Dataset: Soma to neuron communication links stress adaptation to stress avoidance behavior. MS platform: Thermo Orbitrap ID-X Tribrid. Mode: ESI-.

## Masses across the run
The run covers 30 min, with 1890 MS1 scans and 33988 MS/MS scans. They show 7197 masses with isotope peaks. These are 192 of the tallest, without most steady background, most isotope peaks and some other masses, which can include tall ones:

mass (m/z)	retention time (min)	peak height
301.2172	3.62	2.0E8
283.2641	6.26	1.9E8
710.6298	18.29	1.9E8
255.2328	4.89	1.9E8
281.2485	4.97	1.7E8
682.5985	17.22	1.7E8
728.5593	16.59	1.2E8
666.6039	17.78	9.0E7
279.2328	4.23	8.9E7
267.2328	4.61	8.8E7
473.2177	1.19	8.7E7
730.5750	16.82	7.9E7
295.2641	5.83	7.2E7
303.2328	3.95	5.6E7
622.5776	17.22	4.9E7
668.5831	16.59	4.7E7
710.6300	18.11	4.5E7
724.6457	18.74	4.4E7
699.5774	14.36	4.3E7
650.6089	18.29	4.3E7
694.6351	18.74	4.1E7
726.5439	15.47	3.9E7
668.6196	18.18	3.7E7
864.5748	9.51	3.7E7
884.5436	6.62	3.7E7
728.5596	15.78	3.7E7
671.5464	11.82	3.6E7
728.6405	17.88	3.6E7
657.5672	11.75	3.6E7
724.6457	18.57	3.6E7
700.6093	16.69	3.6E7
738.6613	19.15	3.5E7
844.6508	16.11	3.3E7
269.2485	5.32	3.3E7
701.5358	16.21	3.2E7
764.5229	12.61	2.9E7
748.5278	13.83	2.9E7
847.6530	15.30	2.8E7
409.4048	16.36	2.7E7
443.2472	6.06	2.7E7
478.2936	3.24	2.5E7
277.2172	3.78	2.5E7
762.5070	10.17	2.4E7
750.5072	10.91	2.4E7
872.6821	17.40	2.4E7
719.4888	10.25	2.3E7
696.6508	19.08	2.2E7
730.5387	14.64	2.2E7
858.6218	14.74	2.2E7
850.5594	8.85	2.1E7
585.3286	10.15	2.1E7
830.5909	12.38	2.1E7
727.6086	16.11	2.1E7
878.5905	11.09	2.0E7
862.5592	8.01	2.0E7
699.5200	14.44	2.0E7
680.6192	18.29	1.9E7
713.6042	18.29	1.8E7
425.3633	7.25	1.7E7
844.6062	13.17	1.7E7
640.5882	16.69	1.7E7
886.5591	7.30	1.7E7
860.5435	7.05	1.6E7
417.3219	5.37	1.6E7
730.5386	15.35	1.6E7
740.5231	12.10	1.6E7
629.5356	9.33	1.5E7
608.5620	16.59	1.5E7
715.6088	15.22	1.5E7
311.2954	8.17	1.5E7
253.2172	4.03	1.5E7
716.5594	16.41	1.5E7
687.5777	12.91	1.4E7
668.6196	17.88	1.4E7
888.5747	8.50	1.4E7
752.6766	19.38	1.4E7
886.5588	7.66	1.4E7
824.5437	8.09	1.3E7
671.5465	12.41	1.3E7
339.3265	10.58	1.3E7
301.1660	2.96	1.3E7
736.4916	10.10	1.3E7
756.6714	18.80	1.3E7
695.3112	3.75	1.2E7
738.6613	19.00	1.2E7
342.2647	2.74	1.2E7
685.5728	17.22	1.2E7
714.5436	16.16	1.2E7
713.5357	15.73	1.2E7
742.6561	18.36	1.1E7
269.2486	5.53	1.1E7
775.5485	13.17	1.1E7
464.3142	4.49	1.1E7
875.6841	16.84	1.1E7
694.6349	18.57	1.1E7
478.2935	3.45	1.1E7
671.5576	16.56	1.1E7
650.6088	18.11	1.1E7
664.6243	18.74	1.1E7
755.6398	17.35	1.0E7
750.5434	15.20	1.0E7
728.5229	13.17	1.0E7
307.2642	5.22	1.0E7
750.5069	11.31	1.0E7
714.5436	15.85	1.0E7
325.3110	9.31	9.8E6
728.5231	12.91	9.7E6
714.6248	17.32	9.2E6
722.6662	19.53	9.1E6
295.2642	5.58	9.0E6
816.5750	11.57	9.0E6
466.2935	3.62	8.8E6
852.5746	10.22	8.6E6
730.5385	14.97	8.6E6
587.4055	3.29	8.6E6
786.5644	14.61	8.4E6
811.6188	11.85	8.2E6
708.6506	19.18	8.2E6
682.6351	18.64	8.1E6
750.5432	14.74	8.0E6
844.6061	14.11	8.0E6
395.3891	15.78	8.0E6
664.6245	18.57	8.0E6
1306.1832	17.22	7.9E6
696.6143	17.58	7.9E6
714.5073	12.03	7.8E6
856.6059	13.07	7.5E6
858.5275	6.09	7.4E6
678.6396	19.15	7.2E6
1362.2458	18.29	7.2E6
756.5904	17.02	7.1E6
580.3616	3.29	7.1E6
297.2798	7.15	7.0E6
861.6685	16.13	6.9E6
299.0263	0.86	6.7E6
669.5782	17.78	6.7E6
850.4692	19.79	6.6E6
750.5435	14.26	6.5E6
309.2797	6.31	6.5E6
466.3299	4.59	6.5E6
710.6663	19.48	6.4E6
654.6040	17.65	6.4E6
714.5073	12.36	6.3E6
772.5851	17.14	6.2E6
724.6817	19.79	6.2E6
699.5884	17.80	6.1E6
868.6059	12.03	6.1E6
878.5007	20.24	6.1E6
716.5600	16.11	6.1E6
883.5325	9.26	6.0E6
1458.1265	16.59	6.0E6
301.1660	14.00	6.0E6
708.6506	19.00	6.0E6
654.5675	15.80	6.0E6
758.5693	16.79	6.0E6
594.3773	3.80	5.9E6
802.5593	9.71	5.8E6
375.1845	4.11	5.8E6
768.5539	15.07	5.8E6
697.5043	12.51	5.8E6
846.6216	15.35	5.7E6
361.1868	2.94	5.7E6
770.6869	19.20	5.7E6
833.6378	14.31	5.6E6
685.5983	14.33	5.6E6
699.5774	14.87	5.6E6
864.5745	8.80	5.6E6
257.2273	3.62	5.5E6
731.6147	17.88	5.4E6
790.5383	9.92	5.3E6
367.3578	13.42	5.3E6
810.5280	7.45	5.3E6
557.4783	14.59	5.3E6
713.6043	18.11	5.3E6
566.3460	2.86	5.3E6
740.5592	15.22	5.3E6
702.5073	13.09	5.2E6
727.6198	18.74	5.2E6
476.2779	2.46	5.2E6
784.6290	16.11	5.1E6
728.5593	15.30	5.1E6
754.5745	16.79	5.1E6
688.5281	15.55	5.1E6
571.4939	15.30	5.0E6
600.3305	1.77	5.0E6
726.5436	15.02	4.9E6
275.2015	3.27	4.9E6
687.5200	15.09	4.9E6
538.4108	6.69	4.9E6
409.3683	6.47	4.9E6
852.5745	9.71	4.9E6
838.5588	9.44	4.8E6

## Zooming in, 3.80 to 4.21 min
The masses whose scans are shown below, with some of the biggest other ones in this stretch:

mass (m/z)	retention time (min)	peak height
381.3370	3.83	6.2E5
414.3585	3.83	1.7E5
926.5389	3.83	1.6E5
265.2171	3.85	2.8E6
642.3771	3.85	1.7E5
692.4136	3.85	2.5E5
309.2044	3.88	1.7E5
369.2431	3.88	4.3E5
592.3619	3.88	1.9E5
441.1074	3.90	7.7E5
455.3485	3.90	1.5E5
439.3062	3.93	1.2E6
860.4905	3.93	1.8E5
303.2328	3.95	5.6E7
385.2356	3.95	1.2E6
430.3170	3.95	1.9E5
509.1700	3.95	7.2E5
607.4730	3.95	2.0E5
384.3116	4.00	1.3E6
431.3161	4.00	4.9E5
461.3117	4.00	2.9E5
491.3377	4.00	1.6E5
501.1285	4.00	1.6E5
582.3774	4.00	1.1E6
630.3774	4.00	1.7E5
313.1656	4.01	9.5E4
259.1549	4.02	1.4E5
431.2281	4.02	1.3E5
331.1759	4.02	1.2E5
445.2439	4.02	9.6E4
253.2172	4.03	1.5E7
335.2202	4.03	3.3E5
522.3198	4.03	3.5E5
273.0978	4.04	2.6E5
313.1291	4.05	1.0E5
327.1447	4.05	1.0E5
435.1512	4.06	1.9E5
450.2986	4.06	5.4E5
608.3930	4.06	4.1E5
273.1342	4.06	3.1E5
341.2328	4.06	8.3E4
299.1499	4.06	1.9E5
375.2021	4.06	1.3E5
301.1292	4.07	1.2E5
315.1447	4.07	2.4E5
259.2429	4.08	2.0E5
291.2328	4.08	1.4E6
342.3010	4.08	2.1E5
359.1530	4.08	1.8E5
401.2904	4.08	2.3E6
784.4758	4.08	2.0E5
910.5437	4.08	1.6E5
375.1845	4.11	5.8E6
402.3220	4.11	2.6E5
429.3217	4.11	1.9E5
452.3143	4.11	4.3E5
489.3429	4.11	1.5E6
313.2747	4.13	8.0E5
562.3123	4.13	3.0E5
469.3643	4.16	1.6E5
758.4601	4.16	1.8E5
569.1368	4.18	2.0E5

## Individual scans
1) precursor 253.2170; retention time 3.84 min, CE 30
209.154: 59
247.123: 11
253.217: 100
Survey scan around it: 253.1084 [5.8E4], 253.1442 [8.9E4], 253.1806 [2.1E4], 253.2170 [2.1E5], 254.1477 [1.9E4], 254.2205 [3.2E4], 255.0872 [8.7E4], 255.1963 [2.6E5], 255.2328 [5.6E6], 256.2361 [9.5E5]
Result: The ion is C16H29O2-. This scan alone may not settle the call.
Annotated peaks:
- 209.154 = C13H21O2-
- 253.217 = C16H29O2- (precursor)

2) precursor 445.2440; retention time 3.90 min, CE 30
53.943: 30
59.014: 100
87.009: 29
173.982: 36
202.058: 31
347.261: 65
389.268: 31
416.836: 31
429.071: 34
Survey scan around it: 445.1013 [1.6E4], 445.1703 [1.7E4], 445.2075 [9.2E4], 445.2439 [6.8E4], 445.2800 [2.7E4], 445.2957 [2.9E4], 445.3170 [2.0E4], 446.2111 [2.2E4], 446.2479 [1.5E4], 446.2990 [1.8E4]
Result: Ion formula probably C22H37O9-. This scan alone may not settle the call. Much of the strong signal is not assigned to this ion. The spectrum may be mixed.

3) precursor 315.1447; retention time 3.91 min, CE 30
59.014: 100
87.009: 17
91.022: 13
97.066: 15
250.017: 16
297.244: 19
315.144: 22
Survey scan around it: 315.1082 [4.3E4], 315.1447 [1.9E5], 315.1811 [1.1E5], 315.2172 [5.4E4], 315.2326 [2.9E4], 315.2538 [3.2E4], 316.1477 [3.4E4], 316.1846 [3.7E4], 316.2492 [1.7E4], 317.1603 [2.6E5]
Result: Ion formula probably C15H23O7-. This scan alone may not settle the call. The spectrum may be mixed.
Annotated peaks:
- 59.014 = C2H3O2-
- 87.009 = C3H3O3-
- 97.066 = C6H9O-
- 315.144 = C15H23O7- (precursor)

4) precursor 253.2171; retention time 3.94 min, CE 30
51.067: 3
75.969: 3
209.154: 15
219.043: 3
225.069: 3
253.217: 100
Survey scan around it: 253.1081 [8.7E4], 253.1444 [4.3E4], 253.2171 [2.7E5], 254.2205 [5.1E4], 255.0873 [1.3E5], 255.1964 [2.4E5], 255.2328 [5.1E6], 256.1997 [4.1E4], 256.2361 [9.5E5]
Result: Likely formula C16H30O2 ([M-H]-, ion C16H29O2-).
Annotated peaks:
- 209.154 = C13H21O2-
- 253.217 = C16H29O2- (precursor)

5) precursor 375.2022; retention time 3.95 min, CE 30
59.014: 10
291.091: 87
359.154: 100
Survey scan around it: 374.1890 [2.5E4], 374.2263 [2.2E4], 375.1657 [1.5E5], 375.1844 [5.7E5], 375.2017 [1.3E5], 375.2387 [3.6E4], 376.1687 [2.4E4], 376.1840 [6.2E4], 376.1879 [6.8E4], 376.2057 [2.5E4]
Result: The ion is C18H31O8-. This scan alone may not settle the call. Much of the strong signal is not assigned to this ion. The spectrum may be mixed.

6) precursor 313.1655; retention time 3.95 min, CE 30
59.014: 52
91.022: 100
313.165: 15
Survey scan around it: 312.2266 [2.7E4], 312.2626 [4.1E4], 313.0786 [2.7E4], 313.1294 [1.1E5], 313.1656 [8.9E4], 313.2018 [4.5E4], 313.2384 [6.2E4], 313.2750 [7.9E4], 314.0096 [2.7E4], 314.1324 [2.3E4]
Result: Ion formula probably C16H25O6-. This scan alone may not settle the call. The spectrum may be mixed.

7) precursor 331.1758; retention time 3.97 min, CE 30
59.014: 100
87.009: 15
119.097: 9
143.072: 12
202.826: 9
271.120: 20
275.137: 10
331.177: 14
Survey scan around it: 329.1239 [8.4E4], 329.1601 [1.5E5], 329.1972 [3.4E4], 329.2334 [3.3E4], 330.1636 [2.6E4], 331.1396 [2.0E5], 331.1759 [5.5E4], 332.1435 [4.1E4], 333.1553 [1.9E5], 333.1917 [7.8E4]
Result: The ion is C16H27O7-. This scan alone may not settle the call. The spectrum may be mixed.
Annotated peaks:
- 59.014 = C2H3O2-
- 87.009 = C3H3O3-
- 143.072 = C7H11O3-
- 271.120 = C13H19O6-
- 331.177 = C16H27O7- (precursor)

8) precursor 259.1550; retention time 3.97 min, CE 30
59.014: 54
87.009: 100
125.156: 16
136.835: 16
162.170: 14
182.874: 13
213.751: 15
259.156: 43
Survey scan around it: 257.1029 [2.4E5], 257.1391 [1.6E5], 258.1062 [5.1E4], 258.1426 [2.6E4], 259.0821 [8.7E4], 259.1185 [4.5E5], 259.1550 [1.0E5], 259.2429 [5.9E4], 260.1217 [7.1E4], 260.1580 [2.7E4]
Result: Ion formula probably C13H23O5-. The spectrum may be mixed.
Annotated peaks:
- 59.014 = C2H3O2-
- 87.009 = C3H3O3-
- 259.156 = C13H23O5- (precursor)

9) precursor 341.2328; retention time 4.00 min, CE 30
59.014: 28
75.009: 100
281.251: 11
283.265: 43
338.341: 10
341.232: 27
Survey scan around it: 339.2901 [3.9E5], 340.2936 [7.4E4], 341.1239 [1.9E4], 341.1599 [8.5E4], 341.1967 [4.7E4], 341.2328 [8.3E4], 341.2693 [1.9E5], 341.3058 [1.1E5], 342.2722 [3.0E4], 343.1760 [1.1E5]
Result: Ion formula probably C19H33O5-. The spectrum may be mixed.
Annotated peaks:
- 59.014 = C2H3O2-
- 75.009 = C2H3O3-
- 341.232 = C19H33O5- (precursor)

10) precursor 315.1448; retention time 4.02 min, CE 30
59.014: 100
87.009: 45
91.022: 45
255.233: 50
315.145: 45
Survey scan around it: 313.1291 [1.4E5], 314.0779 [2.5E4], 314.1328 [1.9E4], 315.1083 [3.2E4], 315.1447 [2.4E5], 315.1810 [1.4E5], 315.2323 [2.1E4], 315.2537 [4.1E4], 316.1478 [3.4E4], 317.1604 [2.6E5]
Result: Ion formula probably C15H23O7-. Another ion of the same compound would help confirm this.
Annotated peaks:
- 59.014 = C2H3O2-
- 87.009 = C3H3O3-
- 315.145 = C15H23O7- (precursor)

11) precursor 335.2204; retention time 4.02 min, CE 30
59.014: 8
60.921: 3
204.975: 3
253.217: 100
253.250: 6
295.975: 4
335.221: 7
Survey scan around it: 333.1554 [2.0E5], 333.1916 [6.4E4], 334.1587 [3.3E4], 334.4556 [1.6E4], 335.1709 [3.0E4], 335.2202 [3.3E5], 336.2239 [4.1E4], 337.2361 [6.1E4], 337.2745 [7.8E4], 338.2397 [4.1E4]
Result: Appears at about the same time as scan 4, and together they fit one molecule, C16H30O2, as [M-H]- there and [M-H+CH3COONa]- here. The ion is then C18H32NaO4-.
Annotated peaks:
- 59.014 = C2H3O2-
- 253.217 = C16H29O2-
- 335.221 = C18H32NaO4- (precursor)

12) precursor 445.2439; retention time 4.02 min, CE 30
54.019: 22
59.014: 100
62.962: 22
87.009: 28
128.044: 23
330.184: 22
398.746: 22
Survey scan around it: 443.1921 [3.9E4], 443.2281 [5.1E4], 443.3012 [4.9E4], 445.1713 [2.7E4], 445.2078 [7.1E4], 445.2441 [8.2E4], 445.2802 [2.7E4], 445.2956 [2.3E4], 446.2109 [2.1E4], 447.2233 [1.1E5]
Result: Ion formula probably C22H37O9-. This scan alone may not settle the call. The spectrum may be mixed.
Annotated peaks:
- 59.014 = C2H3O2-
- 87.009 = C3H3O3-
- 330.184 = C20H26O4-•

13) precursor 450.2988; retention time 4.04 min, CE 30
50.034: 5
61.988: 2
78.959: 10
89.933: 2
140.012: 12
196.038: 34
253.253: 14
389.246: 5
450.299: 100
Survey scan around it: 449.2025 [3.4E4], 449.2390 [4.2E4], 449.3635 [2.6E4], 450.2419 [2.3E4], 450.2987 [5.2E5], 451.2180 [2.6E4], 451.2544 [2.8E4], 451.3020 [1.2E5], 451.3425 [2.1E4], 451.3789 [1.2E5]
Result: The ion is C22H45NO6P-.
Annotated peaks:
- 78.959 = O3P-
- 140.012 = C2H7NO4P-
- 196.038 = C5H11NO5P-
- 253.253 = C17H33O-
- 389.246 = C20H38O5P-
- 450.299 = C22H45NO6P- (precursor)

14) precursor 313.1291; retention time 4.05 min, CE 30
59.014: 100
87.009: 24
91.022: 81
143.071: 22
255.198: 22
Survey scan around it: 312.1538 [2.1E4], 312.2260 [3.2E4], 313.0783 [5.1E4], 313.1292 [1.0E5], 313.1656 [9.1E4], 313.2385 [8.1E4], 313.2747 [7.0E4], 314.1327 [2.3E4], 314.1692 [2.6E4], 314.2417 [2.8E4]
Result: Ion formula probably C15H21O7-. This scan alone may not settle the call. The spectrum may be mixed.
Annotated peaks:
- 59.014 = C2H3O2-
- 87.009 = C3H3O3-
- 143.071 = C7H11O3-

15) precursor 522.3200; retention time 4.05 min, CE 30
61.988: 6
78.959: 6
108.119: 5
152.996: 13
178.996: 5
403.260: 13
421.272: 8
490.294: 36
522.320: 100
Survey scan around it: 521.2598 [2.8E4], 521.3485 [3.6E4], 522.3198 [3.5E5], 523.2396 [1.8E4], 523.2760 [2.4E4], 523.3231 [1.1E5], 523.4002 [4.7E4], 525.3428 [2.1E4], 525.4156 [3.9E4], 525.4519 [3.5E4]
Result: Ion formula probably C25H49NO8P-. Likely class: Glycerophospholipids.
Annotated peaks:
- 78.959 = O3P-
- 152.996 = C3H6O5P-
- 421.272 = C21H42O6P-
- 490.294 = C24H45NO7P-
- 522.320 = C25H49NO8P- (precursor)

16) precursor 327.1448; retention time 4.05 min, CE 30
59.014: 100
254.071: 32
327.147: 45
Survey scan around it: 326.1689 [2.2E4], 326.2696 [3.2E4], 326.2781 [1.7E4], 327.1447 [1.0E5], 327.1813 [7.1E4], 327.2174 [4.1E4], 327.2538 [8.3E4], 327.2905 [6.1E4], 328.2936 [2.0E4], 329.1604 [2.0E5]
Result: Ion formula probably C16H23O7-. This scan alone may not settle the call. The spectrum may be mixed.
Annotated peaks:
- 59.014 = C2H3O2-
- 327.147 = C16H23O7- (precursor)

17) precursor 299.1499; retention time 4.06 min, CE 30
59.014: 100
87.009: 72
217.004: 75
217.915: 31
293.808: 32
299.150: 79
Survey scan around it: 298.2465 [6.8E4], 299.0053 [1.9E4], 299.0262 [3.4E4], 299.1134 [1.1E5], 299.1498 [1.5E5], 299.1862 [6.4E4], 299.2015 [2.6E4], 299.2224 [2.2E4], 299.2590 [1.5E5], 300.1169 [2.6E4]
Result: Ion formula probably C15H23O6-. Another ion of the same compound would help confirm this. The spectrum may be mixed.
Annotated peaks:
- 59.014 = C2H3O2-
- 87.009 = C3H3O3-
- 299.150 = C15H23O6- (precursor)

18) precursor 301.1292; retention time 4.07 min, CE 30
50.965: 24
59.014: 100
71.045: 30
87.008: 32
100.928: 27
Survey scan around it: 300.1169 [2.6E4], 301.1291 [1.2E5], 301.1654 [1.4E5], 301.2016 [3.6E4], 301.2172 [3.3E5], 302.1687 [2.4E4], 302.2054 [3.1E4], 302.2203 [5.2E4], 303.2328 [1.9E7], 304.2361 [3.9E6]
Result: Ion formula probably C14H21O7-. The spectrum may be mixed.
Annotated peaks:
- 59.014 = C2H3O2-
- 87.008 = C3H3O3-

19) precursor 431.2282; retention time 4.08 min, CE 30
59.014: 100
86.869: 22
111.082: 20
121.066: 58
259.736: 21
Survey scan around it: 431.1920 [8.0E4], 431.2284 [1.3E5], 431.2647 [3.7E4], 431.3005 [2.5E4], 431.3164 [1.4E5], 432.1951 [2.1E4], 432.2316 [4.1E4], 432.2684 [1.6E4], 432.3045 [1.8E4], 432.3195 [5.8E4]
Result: The ion is C21H35O9-. This scan alone may not settle the call. The spectrum may be mixed.
Annotated peaks:
- 59.014 = C2H3O2-
- 111.082 = C7H11O-
- 121.066 = C8H9O-

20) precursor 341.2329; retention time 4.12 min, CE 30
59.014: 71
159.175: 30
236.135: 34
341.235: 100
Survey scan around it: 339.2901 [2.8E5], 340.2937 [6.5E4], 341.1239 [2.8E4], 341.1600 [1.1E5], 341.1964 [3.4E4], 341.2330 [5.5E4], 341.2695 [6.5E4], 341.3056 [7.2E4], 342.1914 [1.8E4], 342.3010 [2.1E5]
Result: The ion is C19H33O5-.
Annotated peaks:
- 59.014 = C2H3O2-
- 159.175 = C10H23O-
- 341.235 = C19H33O5- (precursor)

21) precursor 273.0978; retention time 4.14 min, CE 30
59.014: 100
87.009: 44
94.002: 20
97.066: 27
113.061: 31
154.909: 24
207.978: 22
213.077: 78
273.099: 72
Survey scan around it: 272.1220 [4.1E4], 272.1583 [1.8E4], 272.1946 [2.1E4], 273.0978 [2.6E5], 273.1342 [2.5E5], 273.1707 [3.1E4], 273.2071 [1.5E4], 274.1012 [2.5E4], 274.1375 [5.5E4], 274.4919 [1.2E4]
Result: The ion is C12H17O7-.
Annotated peaks:
- 59.014 = C2H3O2-
- 87.009 = C3H3O3-
- 97.066 = C6H9O-
- 113.061 = C6H9O2-
- 213.077 = C10H13O5-
- 273.099 = C12H17O7- (precursor)

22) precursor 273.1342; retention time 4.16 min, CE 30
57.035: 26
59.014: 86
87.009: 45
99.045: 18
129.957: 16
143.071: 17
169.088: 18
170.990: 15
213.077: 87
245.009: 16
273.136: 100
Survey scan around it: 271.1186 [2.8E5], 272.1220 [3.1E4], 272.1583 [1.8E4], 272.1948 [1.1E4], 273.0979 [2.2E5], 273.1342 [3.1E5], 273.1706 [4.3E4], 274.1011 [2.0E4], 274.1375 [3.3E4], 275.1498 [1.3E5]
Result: The ion is C13H21O6-.
Annotated peaks:
- 57.035 = C3H5O-
- 59.014 = C2H3O2-
- 87.009 = C3H3O3-
- 99.045 = C5H7O2-
- 143.071 = C7H11O3-
- 169.088 = C9H13O3-
- 213.077 = C10H13O5-
- 273.136 = C13H21O6- (precursor)

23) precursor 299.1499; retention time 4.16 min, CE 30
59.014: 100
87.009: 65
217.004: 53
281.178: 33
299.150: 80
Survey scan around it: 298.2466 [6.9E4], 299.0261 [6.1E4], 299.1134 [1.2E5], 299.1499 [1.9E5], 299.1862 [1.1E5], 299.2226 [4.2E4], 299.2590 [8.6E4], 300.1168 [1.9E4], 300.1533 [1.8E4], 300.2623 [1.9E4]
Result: Ion formula probably C15H23O6-. This scan alone may not settle the call. The spectrum may be mixed.
Annotated peaks:
- 59.014 = C2H3O2-
- 87.009 = C3H3O3-
- 299.150 = C15H23O6- (precursor)

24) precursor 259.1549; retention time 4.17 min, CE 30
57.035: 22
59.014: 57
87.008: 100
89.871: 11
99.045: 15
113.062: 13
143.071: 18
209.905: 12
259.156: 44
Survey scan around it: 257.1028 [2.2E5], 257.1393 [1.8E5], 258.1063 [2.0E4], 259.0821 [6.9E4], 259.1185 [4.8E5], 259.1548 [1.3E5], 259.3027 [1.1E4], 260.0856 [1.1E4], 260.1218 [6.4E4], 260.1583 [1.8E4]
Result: The ion is C13H23O5-.
Annotated peaks:
- 57.035 = C3H5O-
- 59.014 = C2H3O2-
- 87.008 = C3H3O3-
- 99.045 = C5H7O2-
- 143.071 = C7H11O3-
- 259.156 = C13H23O5- (precursor)

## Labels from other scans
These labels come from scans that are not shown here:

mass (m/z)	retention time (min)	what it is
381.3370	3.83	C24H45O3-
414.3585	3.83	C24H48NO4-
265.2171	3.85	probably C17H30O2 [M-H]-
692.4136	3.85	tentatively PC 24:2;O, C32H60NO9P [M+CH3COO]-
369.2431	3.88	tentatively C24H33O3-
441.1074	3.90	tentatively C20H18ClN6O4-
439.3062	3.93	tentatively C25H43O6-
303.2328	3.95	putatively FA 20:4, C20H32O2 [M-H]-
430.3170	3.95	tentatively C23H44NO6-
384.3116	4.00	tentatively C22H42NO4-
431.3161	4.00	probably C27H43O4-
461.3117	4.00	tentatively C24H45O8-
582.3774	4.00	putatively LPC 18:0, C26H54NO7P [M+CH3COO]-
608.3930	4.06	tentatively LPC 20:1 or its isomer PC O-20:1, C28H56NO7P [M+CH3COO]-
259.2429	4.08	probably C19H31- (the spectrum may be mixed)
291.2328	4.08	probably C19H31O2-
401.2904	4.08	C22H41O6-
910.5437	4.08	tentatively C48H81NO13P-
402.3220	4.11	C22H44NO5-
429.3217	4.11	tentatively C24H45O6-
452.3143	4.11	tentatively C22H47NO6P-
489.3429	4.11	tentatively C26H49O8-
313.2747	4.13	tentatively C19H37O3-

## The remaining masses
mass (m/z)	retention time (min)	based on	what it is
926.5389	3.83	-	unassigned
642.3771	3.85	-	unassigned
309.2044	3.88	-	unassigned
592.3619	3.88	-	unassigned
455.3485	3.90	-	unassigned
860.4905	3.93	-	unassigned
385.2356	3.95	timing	probably [M-H+CH3COONa]- of the molecule that gives 303.2328 (putatively FA 20:4)
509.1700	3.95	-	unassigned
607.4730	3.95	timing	probably [2M-H]- of the molecule that gives 303.2328 (putatively FA 20:4)
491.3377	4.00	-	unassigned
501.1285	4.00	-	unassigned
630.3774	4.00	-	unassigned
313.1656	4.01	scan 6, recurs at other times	tentatively C16H25O6- (the spectrum may be mixed) (perhaps background, or a peak's tail)
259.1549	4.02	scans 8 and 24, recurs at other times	tentatively C13H23O5- (the spectrum may be mixed) (perhaps background, or a peak's tail)
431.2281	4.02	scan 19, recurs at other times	probably C21H35O9- (the spectrum may be mixed) (perhaps background, or a peak's tail)
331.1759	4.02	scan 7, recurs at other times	probably C16H27O7- (the spectrum may be mixed) (perhaps background, or a peak's tail)
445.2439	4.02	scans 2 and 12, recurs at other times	tentatively C22H37O9- (the spectrum may be mixed) (perhaps background, or a peak's tail)
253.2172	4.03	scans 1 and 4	probably C16H30O2 [M-H]-
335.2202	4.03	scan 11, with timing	probably [M-H+CH3COONa]- of the molecule that gives 253.2172 (C16H30O2)
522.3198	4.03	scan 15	tentatively C25H49NO8P-
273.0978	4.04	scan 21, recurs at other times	C12H17O7- (perhaps background, or a peak's tail)
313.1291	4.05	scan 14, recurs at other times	tentatively C15H21O7- (the spectrum may be mixed) (perhaps background, or a peak's tail)
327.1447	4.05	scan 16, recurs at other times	tentatively C16H23O7- (the spectrum may be mixed) (perhaps background, or a peak's tail)
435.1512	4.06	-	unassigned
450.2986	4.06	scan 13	C22H45NO6P-
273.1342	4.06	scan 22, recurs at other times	C13H21O6- (perhaps background, or a peak's tail)
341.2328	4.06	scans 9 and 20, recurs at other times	tentatively C19H33O5- (the spectrum may be mixed) (perhaps background, or a peak's tail)
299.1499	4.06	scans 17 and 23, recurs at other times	tentatively C15H23O6- (the spectrum may be mixed) (perhaps background, or a peak's tail)
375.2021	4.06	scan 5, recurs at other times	probably C18H31O8- (the spectrum may be mixed) (perhaps background, or a peak's tail)
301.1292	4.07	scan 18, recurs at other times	tentatively C14H21O7- (the spectrum may be mixed) (perhaps background, or a peak's tail)
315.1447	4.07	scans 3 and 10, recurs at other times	tentatively C15H23O7- (the spectrum may be mixed) (perhaps background, or a peak's tail)
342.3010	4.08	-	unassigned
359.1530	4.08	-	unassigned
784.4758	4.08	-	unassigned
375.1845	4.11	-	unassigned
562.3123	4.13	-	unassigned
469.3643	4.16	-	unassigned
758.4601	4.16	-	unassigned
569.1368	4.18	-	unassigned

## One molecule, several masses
- At 3.95 min, 3 masses probably come from one molecule, putatively FA 20:4 (C20H32O2): 303.2328 [M-H]-, 385.2356 [M-H+CH3COONa]- and 607.4730 [2M-H]-.
- At 4.03 min, 2 masses probably come from one molecule, C16H30O2: 253.2172 [M-H]- and 335.2202 [M-H+CH3COONa]-.